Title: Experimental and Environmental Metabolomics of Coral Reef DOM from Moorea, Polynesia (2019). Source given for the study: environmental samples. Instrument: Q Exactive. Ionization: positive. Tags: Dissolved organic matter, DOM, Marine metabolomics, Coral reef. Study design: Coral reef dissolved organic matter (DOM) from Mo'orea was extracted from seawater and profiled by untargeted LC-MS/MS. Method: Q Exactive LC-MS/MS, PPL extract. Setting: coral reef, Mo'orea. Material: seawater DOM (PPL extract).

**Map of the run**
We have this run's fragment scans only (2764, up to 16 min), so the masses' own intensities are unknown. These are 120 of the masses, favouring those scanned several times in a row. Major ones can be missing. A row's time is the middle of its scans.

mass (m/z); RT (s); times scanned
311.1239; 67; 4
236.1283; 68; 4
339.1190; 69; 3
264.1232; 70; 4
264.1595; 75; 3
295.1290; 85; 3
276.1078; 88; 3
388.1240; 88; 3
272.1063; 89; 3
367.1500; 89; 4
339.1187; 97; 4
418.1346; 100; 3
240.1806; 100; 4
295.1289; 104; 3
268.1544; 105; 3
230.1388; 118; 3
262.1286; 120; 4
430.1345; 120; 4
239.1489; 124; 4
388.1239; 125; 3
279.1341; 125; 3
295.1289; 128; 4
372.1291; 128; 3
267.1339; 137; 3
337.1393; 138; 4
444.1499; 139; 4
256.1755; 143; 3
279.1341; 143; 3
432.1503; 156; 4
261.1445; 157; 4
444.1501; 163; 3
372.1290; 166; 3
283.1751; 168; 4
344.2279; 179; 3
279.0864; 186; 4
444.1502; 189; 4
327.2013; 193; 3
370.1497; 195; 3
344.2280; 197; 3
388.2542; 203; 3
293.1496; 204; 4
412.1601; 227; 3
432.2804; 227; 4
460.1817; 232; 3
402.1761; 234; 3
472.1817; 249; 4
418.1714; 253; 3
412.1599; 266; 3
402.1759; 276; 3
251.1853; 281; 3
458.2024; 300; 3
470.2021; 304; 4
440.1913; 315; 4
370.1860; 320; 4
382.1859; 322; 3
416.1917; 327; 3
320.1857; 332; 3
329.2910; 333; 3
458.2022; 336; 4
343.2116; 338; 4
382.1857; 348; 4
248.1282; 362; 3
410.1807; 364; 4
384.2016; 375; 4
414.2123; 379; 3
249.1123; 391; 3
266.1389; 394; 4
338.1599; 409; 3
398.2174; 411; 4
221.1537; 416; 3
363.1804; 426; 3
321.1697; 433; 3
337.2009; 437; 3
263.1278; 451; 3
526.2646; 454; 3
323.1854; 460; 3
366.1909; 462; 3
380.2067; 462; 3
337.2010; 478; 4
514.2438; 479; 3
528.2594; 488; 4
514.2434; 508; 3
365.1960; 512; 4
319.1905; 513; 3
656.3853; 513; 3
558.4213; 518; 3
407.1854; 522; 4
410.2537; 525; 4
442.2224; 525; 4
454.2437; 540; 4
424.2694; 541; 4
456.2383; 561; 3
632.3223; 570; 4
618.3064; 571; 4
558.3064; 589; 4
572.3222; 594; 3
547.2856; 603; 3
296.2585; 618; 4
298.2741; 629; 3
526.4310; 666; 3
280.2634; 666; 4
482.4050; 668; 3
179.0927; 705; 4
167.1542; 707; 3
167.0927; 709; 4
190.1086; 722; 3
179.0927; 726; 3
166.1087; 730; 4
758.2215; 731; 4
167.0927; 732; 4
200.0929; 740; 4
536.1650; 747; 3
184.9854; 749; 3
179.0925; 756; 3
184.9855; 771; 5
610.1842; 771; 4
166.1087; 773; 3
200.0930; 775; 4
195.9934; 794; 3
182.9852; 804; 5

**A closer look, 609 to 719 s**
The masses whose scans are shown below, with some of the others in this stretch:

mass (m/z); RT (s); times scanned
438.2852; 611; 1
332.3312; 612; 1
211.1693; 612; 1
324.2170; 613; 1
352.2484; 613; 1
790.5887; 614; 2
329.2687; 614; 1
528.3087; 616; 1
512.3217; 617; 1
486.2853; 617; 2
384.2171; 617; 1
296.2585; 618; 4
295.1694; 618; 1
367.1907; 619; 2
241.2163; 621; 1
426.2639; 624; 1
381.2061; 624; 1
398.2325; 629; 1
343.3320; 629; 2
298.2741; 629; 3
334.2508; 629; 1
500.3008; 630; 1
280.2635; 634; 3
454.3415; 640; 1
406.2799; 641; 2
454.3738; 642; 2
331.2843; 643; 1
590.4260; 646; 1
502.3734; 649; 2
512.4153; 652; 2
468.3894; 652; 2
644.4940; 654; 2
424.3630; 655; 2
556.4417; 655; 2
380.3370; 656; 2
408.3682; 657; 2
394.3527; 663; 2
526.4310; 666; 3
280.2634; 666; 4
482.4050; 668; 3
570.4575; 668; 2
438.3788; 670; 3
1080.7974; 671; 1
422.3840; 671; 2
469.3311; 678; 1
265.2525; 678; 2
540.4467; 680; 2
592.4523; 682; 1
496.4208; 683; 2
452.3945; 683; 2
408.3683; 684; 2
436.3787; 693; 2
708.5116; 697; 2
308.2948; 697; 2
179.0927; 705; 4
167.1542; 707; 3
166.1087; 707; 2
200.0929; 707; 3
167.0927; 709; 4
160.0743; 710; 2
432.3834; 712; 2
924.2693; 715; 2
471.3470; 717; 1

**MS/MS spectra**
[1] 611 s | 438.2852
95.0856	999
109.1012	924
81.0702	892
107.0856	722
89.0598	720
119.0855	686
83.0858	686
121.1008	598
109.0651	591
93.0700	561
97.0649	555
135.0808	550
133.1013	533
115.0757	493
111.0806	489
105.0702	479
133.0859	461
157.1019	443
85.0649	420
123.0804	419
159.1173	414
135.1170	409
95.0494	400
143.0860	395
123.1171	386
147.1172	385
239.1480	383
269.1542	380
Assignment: Ion C24H40NO6+, likely [M+NH4]+ of C24H36O6; structure open. Estimated probability 0.93.
Peak formulas, by exact mass:
  m/z 159.1173 C12H15+
  m/z 157.1019 C12H13+
  m/z 147.1172 C11H15+
  m/z 143.0860 C11H11+
  m/z 135.1170 C10H15+
  m/z 135.0808 C9H11O+
  m/z 133.1013 C10H13+
  m/z 123.1171 C9H15+
  m/z 123.0804 C8H11O+
  m/z 121.1008 C9H13+
  m/z 119.0855 C9H11+
  m/z 115.0757 C6H11O2+
  m/z 111.0806 C7H11O+
  m/z 109.1012 C8H13+
  m/z 109.0651 C7H9O+
  m/z 107.0856 C8H11+
  m/z 105.0702 C8H9+
  m/z 97.0649 C6H9O+
  m/z 95.0856 C7H11+
  m/z 95.0494 C6H7O+
  m/z 93.0700 C7H9+
  m/z 85.0649 C5H9O+
  m/z 83.0858 C6H11+
  m/z 81.0702 C6H9+

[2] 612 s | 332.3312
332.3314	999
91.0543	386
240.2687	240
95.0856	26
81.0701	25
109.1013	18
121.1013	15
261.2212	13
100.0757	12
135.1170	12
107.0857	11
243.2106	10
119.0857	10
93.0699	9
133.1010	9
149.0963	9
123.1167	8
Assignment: [M]+ of C23H42N: Benzyl-dimethyl-tetradecylammonium, CCCCCCCCCCCCCC[N+](C)(C)Cc1ccccc1, or an isomer much like it. Estimated probability 0.94.
Peak formulas, by exact mass:
  m/z 332.3314 C23H42N+ precursor
  m/z 240.2687 C16H34N+
  m/z 109.1013 C8H13+
  m/z 95.0856 C7H11+
  m/z 91.0543 C7H7+
  m/z 81.0701 C6H9+

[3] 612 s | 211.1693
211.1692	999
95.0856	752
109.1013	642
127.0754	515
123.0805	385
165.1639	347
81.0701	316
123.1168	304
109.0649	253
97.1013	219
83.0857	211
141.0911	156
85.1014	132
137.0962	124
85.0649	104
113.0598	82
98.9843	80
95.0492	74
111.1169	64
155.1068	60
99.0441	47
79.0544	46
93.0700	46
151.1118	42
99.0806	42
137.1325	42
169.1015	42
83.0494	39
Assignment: Ion C13H23O2+, likely [M+H]+ of C13H22O2; structure open. Estimated probability 0.99.
Peak formulas, by exact mass:
  m/z 211.1692 C13H23O2+ precursor
  m/z 165.1639 C12H21+
  m/z 155.1068 C9H15O2+
  m/z 151.1118 C10H15O+
  m/z 141.0911 C8H13O2+
  m/z 137.1325 C10H17+
  m/z 137.0962 C9H13O+
  m/z 127.0754 C7H11O2+
  m/z 123.1168 C9H15+
  m/z 123.0805 C8H11O+
  m/z 113.0598 C6H9O2+
  m/z 111.1169 C8H15+
  m/z 109.1013 C8H13+
  m/z 109.0649 C7H9O+
  m/z 99.0806 C6H11O+
  m/z 99.0441 C5H7O2+
  m/z 97.1013 C7H13+
  m/z 95.0856 C7H11+
  m/z 95.0492 C6H7O+
  m/z 93.0700 C7H9+
  m/z 85.1014 C6H13+
  m/z 85.0649 C5H9O+
  m/z 83.0857 C6H11+
  m/z 83.0494 C5H7O+
  m/z 81.0701 C6H9+
  m/z 79.0544 C6H7+

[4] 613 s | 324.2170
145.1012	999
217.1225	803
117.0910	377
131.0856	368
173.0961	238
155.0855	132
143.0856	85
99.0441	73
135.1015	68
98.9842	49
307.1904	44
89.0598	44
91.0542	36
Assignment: Ion C18H30NO4+, likely [M+NH4]+ of C18H26O4; structure open. Estimated probability 0.98.
Peak formulas, by exact mass:
  m/z 307.1904 C18H27O4+
  m/z 173.0961 C12H13O+
  m/z 155.0855 C12H11+
  m/z 145.1012 C11H13+
  m/z 143.0856 C11H11+
  m/z 135.1015 C6H15O3+
  m/z 131.0856 C10H11+
  m/z 117.0910 C6H13O2+
  m/z 99.0441 C5H7O2+

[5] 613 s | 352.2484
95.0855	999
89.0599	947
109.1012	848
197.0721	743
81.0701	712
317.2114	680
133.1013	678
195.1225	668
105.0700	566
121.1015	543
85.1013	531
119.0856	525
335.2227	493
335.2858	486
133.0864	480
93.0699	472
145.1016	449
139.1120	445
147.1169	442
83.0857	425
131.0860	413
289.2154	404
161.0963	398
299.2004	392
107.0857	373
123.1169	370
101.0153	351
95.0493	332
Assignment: Ion formula C20H34NO4+; adduct and structure open. Estimated probability 1.00.
Peak formulas, by exact mass:
  m/z 335.2227 C20H31O4+
  m/z 317.2114 C20H29O3+
  m/z 299.2004 C20H27O2+
  m/z 289.2154 C19H29O2+
  m/z 161.0963 C11H13O+
  m/z 147.1169 C11H15+
  m/z 145.1016 C11H13+
  m/z 139.1120 C9H15O+
  m/z 133.1013 C10H13+
  m/z 131.0860 C10H11+
  m/z 123.1169 C9H15+
  m/z 121.1015 C9H13+
  m/z 119.0856 C9H11+
  m/z 109.1012 C8H13+
  m/z 107.0857 C8H11+
  m/z 105.0700 C8H9+
  m/z 95.0855 C7H11+
  m/z 95.0493 C6H7O+
  m/z 93.0699 C7H9+
  m/z 85.1013 C6H13+
  m/z 83.0857 C6H11+
  m/z 81.0701 C6H9+

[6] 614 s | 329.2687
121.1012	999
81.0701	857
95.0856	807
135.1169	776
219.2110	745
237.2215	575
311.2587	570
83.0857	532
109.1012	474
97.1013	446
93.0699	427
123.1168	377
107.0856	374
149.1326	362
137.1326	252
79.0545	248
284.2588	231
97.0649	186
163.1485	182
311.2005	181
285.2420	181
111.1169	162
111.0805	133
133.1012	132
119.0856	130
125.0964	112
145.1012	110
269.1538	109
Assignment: Ion formula C19H37O4+; adduct and structure open. Estimated probability 1.00.
Peak formulas, by exact mass:
  m/z 311.2587 C19H35O3+
  m/z 285.2420 C17H33O3+
  m/z 237.2215 C16H29O+
  m/z 219.2110 C16H27+
  m/z 163.1485 C12H19+
  m/z 149.1326 C11H17+
  m/z 145.1012 C11H13+
  m/z 137.1326 C10H17+
  m/z 135.1169 C10H15+
  m/z 133.1012 C10H13+
  m/z 125.0964 C8H13O+
  m/z 123.1168 C9H15+
  m/z 121.1012 C9H13+
  m/z 119.0856 C9H11+
  m/z 111.1169 C8H15+
  m/z 111.0805 C7H11O+
  m/z 109.1012 C8H13+
  m/z 107.0856 C8H11+
  m/z 97.1013 C7H13+
  m/z 97.0649 C6H9O+
  m/z 95.0856 C7H11+
  m/z 93.0699 C7H9+
  m/z 83.0857 C6H11+
  m/z 81.0701 C6H9+
  m/z 79.0545 C6H7+

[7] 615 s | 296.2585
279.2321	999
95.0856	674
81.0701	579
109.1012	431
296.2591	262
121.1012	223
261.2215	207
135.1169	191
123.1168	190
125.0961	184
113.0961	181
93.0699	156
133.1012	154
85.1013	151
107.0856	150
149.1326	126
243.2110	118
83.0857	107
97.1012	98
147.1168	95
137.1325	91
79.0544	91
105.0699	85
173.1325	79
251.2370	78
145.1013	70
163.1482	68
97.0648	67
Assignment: Ion formula C18H34NO2+; adduct and structure open. Estimated probability 1.00.
Peak formulas, by exact mass:
  m/z 296.2591 C18H34NO2+ precursor
  m/z 279.2321 C18H31O2+
  m/z 261.2215 C18H29O+
  m/z 251.2370 C17H31O+
  m/z 243.2110 C18H27+
  m/z 163.1482 C12H19+
  m/z 149.1326 C11H17+
  m/z 147.1168 C11H15+
  m/z 145.1013 C11H13+
  m/z 137.1325 C10H17+
  m/z 135.1169 C10H15+
  m/z 133.1012 C10H13+
  m/z 125.0961 C8H13O+
  m/z 123.1168 C9H15+
  m/z 121.1012 C9H13+
  m/z 113.0961 C7H13O+
  m/z 109.1012 C8H13+
  m/z 107.0856 C8H11+
  m/z 105.0699 C8H9+
  m/z 97.1012 C7H13+
  m/z 97.0648 C6H9O+
  m/z 95.0856 C7H11+
  m/z 93.0699 C7H9+
  m/z 85.1013 C6H13+
  m/z 83.0857 C6H11+
  m/z 81.0701 C6H9+
  m/z 79.0544 C6H7+

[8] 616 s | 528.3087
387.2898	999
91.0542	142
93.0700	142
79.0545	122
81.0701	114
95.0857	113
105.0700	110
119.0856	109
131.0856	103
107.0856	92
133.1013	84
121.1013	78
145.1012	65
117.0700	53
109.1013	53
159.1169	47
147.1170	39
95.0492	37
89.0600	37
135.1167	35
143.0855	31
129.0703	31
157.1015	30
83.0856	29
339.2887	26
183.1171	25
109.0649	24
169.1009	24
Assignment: LPE 22:5, C27H46NO7P, [M+H]+; lysophosphatidylethanolamine by its class-specific fragments. Double-bond position and branching are not determined.
Peak formulas, by exact mass:
  m/z 387.2898 C25H39O3+
  m/z 159.1169 C12H15+
  m/z 145.1012 C11H13+
  m/z 133.1013 C10H13+
  m/z 131.0856 C10H11+
  m/z 121.1013 C9H13+
  m/z 119.0856 C9H11+
  m/z 117.0700 C9H9+
  m/z 109.1013 C8H13+
  m/z 107.0856 C8H11+
  m/z 105.0700 C8H9+
  m/z 95.0857 C7H11+
  m/z 93.0700 C7H9+
  m/z 91.0542 C7H7+
  m/z 81.0701 C6H9+
  m/z 79.0545 C6H7+

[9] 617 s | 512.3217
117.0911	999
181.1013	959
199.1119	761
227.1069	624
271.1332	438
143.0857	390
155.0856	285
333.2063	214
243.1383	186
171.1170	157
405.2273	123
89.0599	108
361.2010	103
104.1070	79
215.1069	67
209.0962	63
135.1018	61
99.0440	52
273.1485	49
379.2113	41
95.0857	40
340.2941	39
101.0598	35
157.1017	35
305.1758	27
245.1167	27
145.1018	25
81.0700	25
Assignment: Tentative composition C27H46NO8+. Estimated probability 0.56.
Peak formulas, by exact mass:
  m/z 379.2113 C21H31O6+
  m/z 333.2063 C20H29O4+
  m/z 273.1485 C17H21O3+
  m/z 271.1332 C17H19O3+
  m/z 243.1383 C16H19O2+
  m/z 227.1069 C15H15O2+
  m/z 215.1069 C14H15O2+
  m/z 209.0962 C15H13O+
  m/z 199.1119 C14H15O+
  m/z 181.1013 C14H13+
  m/z 171.1170 C13H15+
  m/z 155.0856 C12H11+
  m/z 143.0857 C11H11+
  m/z 135.1018 C6H15O3+
  m/z 117.0911 C6H13O2+
  m/z 104.1070 C5H14NO+
  m/z 99.0440 C5H7O2+

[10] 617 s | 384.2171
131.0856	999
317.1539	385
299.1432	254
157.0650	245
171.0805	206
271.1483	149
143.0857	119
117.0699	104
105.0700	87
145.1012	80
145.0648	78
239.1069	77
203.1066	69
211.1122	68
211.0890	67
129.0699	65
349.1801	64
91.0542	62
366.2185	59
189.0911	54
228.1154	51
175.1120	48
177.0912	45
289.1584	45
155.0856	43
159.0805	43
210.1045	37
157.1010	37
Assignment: Ion formula C23H30NO4+; adduct and structure open. Estimated probability 1.00.
Peak formulas, by exact mass:
  m/z 349.1801 C23H25O3+
  m/z 317.1539 C22H21O2+
  m/z 299.1432 C22H19O+
  m/z 289.1584 C21H21O+
  m/z 271.1483 C21H19+
  m/z 239.1069 C16H15O2+
  m/z 211.1122 C15H15O+
  m/z 203.1066 C13H15O2+
  m/z 189.0911 C12H13O2+
  m/z 177.0912 C11H13O2+
  m/z 175.1120 C12H15O+
  m/z 171.0805 C12H11O+
  m/z 159.0805 C11H11O+
  m/z 157.0650 C11H9O+
  m/z 155.0856 C12H11+
  m/z 145.1012 C11H13+
  m/z 145.0648 C10H9O+
  m/z 143.0857 C11H11+
  m/z 131.0856 C10H11+
  m/z 129.0699 C10H9+
  m/z 117.0699 C9H9+
  m/z 105.0700 C8H9+
  m/z 91.0542 C7H7+

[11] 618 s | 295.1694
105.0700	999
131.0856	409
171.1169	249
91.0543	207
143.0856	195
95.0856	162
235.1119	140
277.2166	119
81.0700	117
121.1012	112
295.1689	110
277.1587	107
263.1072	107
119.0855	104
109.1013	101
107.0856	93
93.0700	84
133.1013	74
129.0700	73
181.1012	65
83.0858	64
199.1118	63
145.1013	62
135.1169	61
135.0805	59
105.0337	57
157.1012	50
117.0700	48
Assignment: Ion formula C20H23O2+; adduct and structure open. Estimated probability 1.00.
Peak formulas, by exact mass:
  m/z 295.1689 C20H23O2+ precursor
  m/z 277.1587 C20H21O+
  m/z 235.1119 C17H15O+
  m/z 199.1118 C14H15O+
  m/z 181.1012 C14H13+
  m/z 171.1169 C13H15+
  m/z 157.1012 C12H13+
  m/z 145.1013 C11H13+
  m/z 143.0856 C11H11+
  m/z 135.1169 C10H15+
  m/z 135.0805 C9H11O+
  m/z 133.1013 C10H13+
  m/z 131.0856 C10H11+
  m/z 129.0700 C10H9+
  m/z 121.1012 C9H13+
  m/z 119.0855 C9H11+
  m/z 117.0700 C9H9+
  m/z 109.1013 C8H13+
  m/z 107.0856 C8H11+
  m/z 105.0700 C8H9+
  m/z 105.0337 C7H5O+
  m/z 95.0856 C7H11+
  m/z 93.0700 C7H9+
  m/z 91.0543 C7H7+
  m/z 83.0858 C6H11+
  m/z 81.0700 C6H9+

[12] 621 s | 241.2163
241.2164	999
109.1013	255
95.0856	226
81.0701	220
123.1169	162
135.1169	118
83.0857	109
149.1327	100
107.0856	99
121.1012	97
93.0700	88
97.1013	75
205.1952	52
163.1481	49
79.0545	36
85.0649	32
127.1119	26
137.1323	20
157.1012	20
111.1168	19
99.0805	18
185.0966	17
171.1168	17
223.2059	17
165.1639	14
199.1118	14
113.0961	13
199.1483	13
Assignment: Ion formula C15H29O2+; adduct and structure open. Estimated probability 1.00.
Peak formulas, by exact mass:
  m/z 241.2164 C15H29O2+ precursor
  m/z 223.2059 C15H27O+
  m/z 205.1952 C15H25+
  m/z 165.1639 C12H21+
  m/z 163.1481 C12H19+
  m/z 137.1323 C10H17+
  m/z 127.1119 C8H15O+
  m/z 123.1169 C9H15+
  m/z 121.1012 C9H13+
  m/z 113.0961 C7H13O+
  m/z 111.1168 C8H15+
  m/z 109.1013 C8H13+
  m/z 107.0856 C8H11+
  m/z 99.0805 C6H11O+
  m/z 97.1013 C7H13+
  m/z 95.0856 C7H11+
  m/z 93.0700 C7H9+
  m/z 85.0649 C5H9O+
  m/z 83.0857 C6H11+
  m/z 81.0701 C6H9+
  m/z 79.0545 C6H7+

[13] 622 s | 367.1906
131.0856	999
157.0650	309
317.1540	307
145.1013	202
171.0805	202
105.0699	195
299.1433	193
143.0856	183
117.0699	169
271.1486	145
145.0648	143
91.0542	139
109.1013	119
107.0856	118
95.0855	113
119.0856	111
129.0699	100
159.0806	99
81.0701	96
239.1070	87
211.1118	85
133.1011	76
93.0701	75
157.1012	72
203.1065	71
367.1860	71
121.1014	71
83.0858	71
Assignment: Ion formula C23H27O4+; adduct and structure open. Estimated probability 1.00.
Peak formulas, by exact mass:
  m/z 317.1540 C22H21O2+
  m/z 299.1433 C22H19O+
  m/z 271.1486 C21H19+
  m/z 239.1070 C16H15O2+
  m/z 211.1118 C15H15O+
  m/z 203.1065 C13H15O2+
  m/z 171.0805 C12H11O+
  m/z 159.0806 C11H11O+
  m/z 157.1012 C12H13+
  m/z 157.0650 C11H9O+
  m/z 145.1013 C11H13+
  m/z 145.0648 C10H9O+
  m/z 143.0856 C11H11+
  m/z 133.1011 C10H13+
  m/z 131.0856 C10H11+
  m/z 129.0699 C10H9+
  m/z 121.1014 C9H13+
  m/z 119.0856 C9H11+
  m/z 117.0699 C9H9+
  m/z 109.1013 C8H13+
  m/z 107.0856 C8H11+
  m/z 105.0699 C8H9+
  m/z 95.0855 C7H11+
  m/z 93.0701 C7H9+
  m/z 91.0542 C7H7+
  m/z 83.0858 C6H11+
  m/z 81.0701 C6H9+

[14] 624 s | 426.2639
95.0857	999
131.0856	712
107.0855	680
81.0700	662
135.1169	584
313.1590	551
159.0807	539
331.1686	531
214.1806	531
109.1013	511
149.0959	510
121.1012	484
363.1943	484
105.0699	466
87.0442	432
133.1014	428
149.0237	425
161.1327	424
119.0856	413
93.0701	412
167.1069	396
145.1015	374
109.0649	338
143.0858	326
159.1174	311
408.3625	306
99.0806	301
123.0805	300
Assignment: Ion formula C26H36NO4+; adduct and structure open. Estimated probability 0.99.
Peak formulas, by exact mass:
  m/z 331.1686 C23H23O2+
  m/z 313.1590 C23H21O+
  m/z 214.1806 C12H24NO2+
  m/z 167.1069 C10H15O2+
  m/z 161.1327 C12H17+
  m/z 159.1174 C12H15+
  m/z 159.0807 C11H11O+
  m/z 149.0959 C10H13O+
  m/z 149.0237 C8H5O3+
  m/z 145.1015 C11H13+
  m/z 143.0858 C11H11+
  m/z 135.1169 C10H15+
  m/z 133.1014 C10H13+
  m/z 131.0856 C10H11+
  m/z 123.0805 C8H11O+
  m/z 121.1012 C9H13+
  m/z 119.0856 C9H11+
  m/z 109.1013 C8H13+
  m/z 109.0649 C7H9O+
  m/z 107.0855 C8H11+
  m/z 105.0699 C8H9+
  m/z 99.0806 C6H11O+
  m/z 95.0857 C7H11+
  m/z 93.0701 C7H9+
  m/z 87.0442 C4H7O2+
  m/z 81.0700 C6H9+

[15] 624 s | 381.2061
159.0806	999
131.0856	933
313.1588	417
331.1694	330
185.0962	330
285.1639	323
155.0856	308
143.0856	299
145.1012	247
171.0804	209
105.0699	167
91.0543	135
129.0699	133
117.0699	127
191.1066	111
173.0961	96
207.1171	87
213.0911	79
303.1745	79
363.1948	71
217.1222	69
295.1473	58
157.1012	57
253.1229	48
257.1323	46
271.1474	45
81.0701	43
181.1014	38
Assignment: Ion formula C24H29O4+; adduct and structure open. Estimated probability 1.00.
Peak formulas, by exact mass:
  m/z 363.1948 C24H27O3+
  m/z 331.1694 C23H23O2+
  m/z 313.1588 C23H21O+
  m/z 303.1745 C22H23O+
  m/z 295.1473 C23H19+
  m/z 285.1639 C22H21+
  m/z 271.1474 C21H19+
  m/z 253.1229 C17H17O2+
  m/z 217.1222 C14H17O2+
  m/z 213.0911 C14H13O2+
  m/z 207.1171 C16H15+
  m/z 191.1066 C12H15O2+
  m/z 185.0962 C13H13O+
  m/z 173.0961 C12H13O+
  m/z 171.0804 C12H11O+
  m/z 159.0806 C11H11O+
  m/z 157.1012 C12H13+
  m/z 155.0856 C12H11+
  m/z 145.1012 C11H13+
  m/z 143.0856 C11H11+
  m/z 131.0856 C10H11+
  m/z 129.0699 C10H9+
  m/z 117.0699 C9H9+
  m/z 105.0699 C8H9+
  m/z 91.0543 C7H7+
  m/z 81.0701 C6H9+

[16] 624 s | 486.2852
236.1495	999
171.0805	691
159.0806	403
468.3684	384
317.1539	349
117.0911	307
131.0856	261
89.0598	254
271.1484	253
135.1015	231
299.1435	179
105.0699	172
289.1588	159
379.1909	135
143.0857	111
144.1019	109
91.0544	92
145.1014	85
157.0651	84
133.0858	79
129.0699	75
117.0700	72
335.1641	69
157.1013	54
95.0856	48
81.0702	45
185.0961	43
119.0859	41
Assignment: Ion formula C28H40NO6+; adduct and structure open. Estimated probability 0.99.
Peak formulas, by exact mass:
  m/z 236.1495 C10H22NO5+
  m/z 185.0961 C13H13O+
  m/z 171.0805 C12H11O+
  m/z 159.0806 C11H11O+
  m/z 157.1013 C12H13+
  m/z 157.0651 C11H9O+
  m/z 145.1014 C11H13+
  m/z 143.0857 C11H11+
  m/z 135.1015 C6H15O3+
  m/z 131.0856 C10H11+
  m/z 129.0699 C10H9+
  m/z 119.0859 C9H11+
  m/z 117.0911 C6H13O2+
  m/z 117.0700 C9H9+
  m/z 105.0699 C8H9+
  m/z 95.0856 C7H11+
  m/z 91.0544 C7H7+
  m/z 81.0702 C6H9+

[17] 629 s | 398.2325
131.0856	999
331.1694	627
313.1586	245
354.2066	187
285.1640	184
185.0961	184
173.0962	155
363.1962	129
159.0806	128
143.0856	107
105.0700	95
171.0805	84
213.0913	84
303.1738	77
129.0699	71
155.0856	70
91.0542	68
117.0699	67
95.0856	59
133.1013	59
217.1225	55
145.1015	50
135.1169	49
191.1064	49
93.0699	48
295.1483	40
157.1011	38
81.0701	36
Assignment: Ion C24H32NO4+, likely [M+NH4]+ of C24H28O4; structure open. Estimated probability 0.98.
Peak formulas, by exact mass:
  m/z 363.1962 C24H27O3+
  m/z 354.2066 C22H28NO3+
  m/z 331.1694 C23H23O2+
  m/z 313.1586 C23H21O+
  m/z 303.1738 C22H23O+
  m/z 285.1640 C22H21+
  m/z 217.1225 C14H17O2+
  m/z 213.0913 C14H13O2+
  m/z 191.1064 C12H15O2+
  m/z 185.0961 C13H13O+
  m/z 173.0962 C12H13O+
  m/z 171.0805 C12H11O+
  m/z 159.0806 C11H11O+
  m/z 155.0856 C12H11+
  m/z 145.1015 C11H13+
  m/z 143.0856 C11H11+
  m/z 135.1169 C10H15+
  m/z 133.1013 C10H13+
  m/z 131.0856 C10H11+
  m/z 129.0699 C10H9+
  m/z 117.0699 C9H9+
  m/z 105.0700 C8H9+
  m/z 95.0856 C7H11+
  m/z 93.0699 C7H9+
  m/z 91.0542 C7H7+

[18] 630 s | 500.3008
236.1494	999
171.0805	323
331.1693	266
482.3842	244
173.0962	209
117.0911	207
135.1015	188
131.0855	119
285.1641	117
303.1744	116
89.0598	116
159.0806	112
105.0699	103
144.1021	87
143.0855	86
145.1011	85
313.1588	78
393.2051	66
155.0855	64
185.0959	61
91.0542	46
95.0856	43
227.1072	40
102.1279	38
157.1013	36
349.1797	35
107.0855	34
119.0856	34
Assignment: Tentative composition C29H42NO6+. Estimated probability 0.57.
Peak formulas, by exact mass:
  m/z 236.1494 C10H22NO5+
  m/z 227.1072 C15H15O2+
  m/z 185.0959 C13H13O+
  m/z 173.0962 C12H13O+
  m/z 171.0805 C12H11O+
  m/z 159.0806 C11H11O+
  m/z 155.0855 C12H11+
  m/z 145.1011 C11H13+
  m/z 144.1021 C7H14NO2+
  m/z 143.0855 C11H11+
  m/z 135.1015 C6H15O3+
  m/z 131.0855 C10H11+
  m/z 117.0911 C6H13O2+
  m/z 105.0699 C8H9+
  m/z 95.0856 C7H11+
  m/z 91.0542 C7H7+

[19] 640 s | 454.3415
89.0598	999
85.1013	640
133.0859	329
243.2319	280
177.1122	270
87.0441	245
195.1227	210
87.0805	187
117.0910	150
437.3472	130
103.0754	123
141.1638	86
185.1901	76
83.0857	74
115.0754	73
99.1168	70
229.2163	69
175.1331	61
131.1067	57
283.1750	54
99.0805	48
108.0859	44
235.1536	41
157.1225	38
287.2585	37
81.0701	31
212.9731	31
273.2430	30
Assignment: By mass alone: 141.1638 C10H21+, 133.0859 C6H13O3+, 131.1067 C7H15O2+, 117.0910 C6H13O2+, 115.0754 C6H11O2+, 103.0754 C5H11O2+, 99.1168 C7H15+, 89.0598 C4H9O2+, 87.0805 C5H11O+, 87.0441 C4H7O2+, 85.1013 C6H13+, 83.0857 C6H11+. Often a marker: 133.0859 (polyethylene glycol unit), 89.0598 (polyethylene glycol unit); isomers are possible.

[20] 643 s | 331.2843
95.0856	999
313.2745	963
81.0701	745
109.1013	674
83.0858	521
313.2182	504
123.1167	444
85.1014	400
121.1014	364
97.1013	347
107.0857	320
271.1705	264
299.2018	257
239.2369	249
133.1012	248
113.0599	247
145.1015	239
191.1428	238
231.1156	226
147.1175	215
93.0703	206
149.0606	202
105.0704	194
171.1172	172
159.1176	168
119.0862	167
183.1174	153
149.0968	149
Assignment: Ion formula C19H39O4+; adduct and structure open. Estimated probability 1.00.
Peak formulas, by exact mass:
  m/z 313.2745 C19H37O3+
  m/z 239.2369 C16H31O+
  m/z 159.1176 C12H15+
  m/z 149.0968 C10H13O+
  m/z 147.1175 C11H15+
  m/z 145.1015 C11H13+
  m/z 133.1012 C10H13+
  m/z 123.1167 C9H15+
  m/z 121.1014 C9H13+
  m/z 119.0862 C9H11+
  m/z 113.0599 C6H9O2+
  m/z 109.1013 C8H13+
  m/z 107.0857 C8H11+
  m/z 105.0704 C8H9+
  m/z 97.1013 C7H13+
  m/z 95.0856 C7H11+
  m/z 93.0703 C7H9+
  m/z 85.1014 C6H13+
  m/z 83.0858 C6H11+
  m/z 81.0701 C6H9+

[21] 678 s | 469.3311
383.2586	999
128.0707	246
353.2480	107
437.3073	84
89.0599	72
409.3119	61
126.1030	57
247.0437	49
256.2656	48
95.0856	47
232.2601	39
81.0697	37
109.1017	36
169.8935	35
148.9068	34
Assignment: Ion formula C30H45O4+; adduct and structure open. Estimated probability 0.96.
Peak formulas, by exact mass:
  m/z 383.2586 C25H35O3+
  m/z 353.2480 C24H33O2+
  m/z 95.0856 C7H11+

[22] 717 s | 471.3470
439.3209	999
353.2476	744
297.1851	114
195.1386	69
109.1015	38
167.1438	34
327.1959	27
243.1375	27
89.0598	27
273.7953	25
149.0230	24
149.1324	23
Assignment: Ion formula C30H47O4+; adduct and structure open. Estimated probability 1.00.
Peak formulas, by exact mass:
  m/z 439.3209 C29H43O3+
  m/z 353.2476 C24H33O2+
  m/z 297.1851 C20H25O2+
  m/z 195.1386 C12H19O2+

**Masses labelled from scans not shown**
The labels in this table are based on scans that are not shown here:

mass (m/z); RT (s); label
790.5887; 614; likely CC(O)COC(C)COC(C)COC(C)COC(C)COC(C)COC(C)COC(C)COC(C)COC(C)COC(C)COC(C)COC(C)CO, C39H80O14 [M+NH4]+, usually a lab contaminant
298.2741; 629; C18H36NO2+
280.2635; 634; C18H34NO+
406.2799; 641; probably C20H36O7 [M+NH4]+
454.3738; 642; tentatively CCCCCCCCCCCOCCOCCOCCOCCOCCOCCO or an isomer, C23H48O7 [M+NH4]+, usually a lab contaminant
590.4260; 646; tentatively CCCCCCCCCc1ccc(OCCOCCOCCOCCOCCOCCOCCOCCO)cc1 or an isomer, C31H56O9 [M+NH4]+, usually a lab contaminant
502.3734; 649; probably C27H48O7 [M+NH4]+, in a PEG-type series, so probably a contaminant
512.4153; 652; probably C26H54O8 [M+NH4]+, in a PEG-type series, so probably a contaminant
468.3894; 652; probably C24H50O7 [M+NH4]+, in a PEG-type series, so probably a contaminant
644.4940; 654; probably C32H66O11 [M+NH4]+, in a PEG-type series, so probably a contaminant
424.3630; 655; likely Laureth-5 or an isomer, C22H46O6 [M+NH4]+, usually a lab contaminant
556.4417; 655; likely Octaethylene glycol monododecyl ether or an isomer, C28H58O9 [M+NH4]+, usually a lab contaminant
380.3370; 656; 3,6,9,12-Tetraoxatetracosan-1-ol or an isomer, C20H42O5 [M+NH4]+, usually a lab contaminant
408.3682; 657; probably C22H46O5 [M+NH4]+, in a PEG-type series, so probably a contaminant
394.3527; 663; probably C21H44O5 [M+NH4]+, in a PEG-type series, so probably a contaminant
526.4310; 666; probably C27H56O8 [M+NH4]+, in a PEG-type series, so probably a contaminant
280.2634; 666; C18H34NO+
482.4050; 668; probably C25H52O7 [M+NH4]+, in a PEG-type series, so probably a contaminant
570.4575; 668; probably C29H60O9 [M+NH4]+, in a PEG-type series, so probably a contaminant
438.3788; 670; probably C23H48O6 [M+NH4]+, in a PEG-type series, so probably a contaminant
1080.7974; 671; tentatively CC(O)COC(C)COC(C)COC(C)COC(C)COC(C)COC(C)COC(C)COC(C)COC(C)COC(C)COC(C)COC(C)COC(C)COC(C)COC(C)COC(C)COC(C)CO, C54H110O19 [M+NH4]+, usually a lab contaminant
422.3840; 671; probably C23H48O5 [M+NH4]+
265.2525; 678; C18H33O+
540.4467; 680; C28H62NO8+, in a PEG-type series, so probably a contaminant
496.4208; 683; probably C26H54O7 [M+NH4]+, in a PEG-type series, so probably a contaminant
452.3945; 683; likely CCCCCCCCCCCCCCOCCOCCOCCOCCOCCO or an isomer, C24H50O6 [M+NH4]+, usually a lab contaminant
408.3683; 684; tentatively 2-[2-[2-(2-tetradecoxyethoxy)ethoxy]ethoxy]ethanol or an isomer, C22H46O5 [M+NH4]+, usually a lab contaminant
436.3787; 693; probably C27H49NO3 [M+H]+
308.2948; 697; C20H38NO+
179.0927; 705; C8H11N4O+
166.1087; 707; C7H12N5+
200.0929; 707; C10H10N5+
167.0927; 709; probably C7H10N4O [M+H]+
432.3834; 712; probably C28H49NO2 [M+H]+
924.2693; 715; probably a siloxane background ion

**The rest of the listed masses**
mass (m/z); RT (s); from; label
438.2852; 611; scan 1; probably C24H36O6 [M+NH4]+
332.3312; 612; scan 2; Benzyl-dimethyl-tetradecylammonium or an isomer, C23H42N [M]+, usually a lab contaminant
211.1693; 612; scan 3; probably C13H22O2 [M+H]+
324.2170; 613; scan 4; probably C18H26O4 [M+NH4]+
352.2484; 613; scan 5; C20H34NO4+
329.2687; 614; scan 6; C19H37O4+
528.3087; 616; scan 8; LPE 22:5, C27H46NO7P [M+H]+
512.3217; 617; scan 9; tentatively C27H46NO8+
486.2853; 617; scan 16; C28H40NO6+
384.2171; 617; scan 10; C23H30NO4+
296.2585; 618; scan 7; C18H34NO2+
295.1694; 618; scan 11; C20H23O2+
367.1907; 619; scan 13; C23H27O4+
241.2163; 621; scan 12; C15H29O2+
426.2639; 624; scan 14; C26H36NO4+
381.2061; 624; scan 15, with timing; probably [M+H]+ of the molecule that gives 398.2325 (C24H28O4)
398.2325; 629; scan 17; probably C24H28O4 [M+NH4]+
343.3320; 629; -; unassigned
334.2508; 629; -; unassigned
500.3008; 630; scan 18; tentatively C29H42NO6+
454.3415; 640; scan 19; unassigned
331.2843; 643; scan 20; C19H39O4+
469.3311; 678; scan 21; C30H45O4+
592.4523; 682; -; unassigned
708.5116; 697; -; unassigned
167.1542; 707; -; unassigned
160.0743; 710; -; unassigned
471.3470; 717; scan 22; C30H47O4+

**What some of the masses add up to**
- At 629 s, 2 masses probably come from one molecule, C24H28O4: 398.2325 [M+NH4]+ and 381.2061 [M+H]+.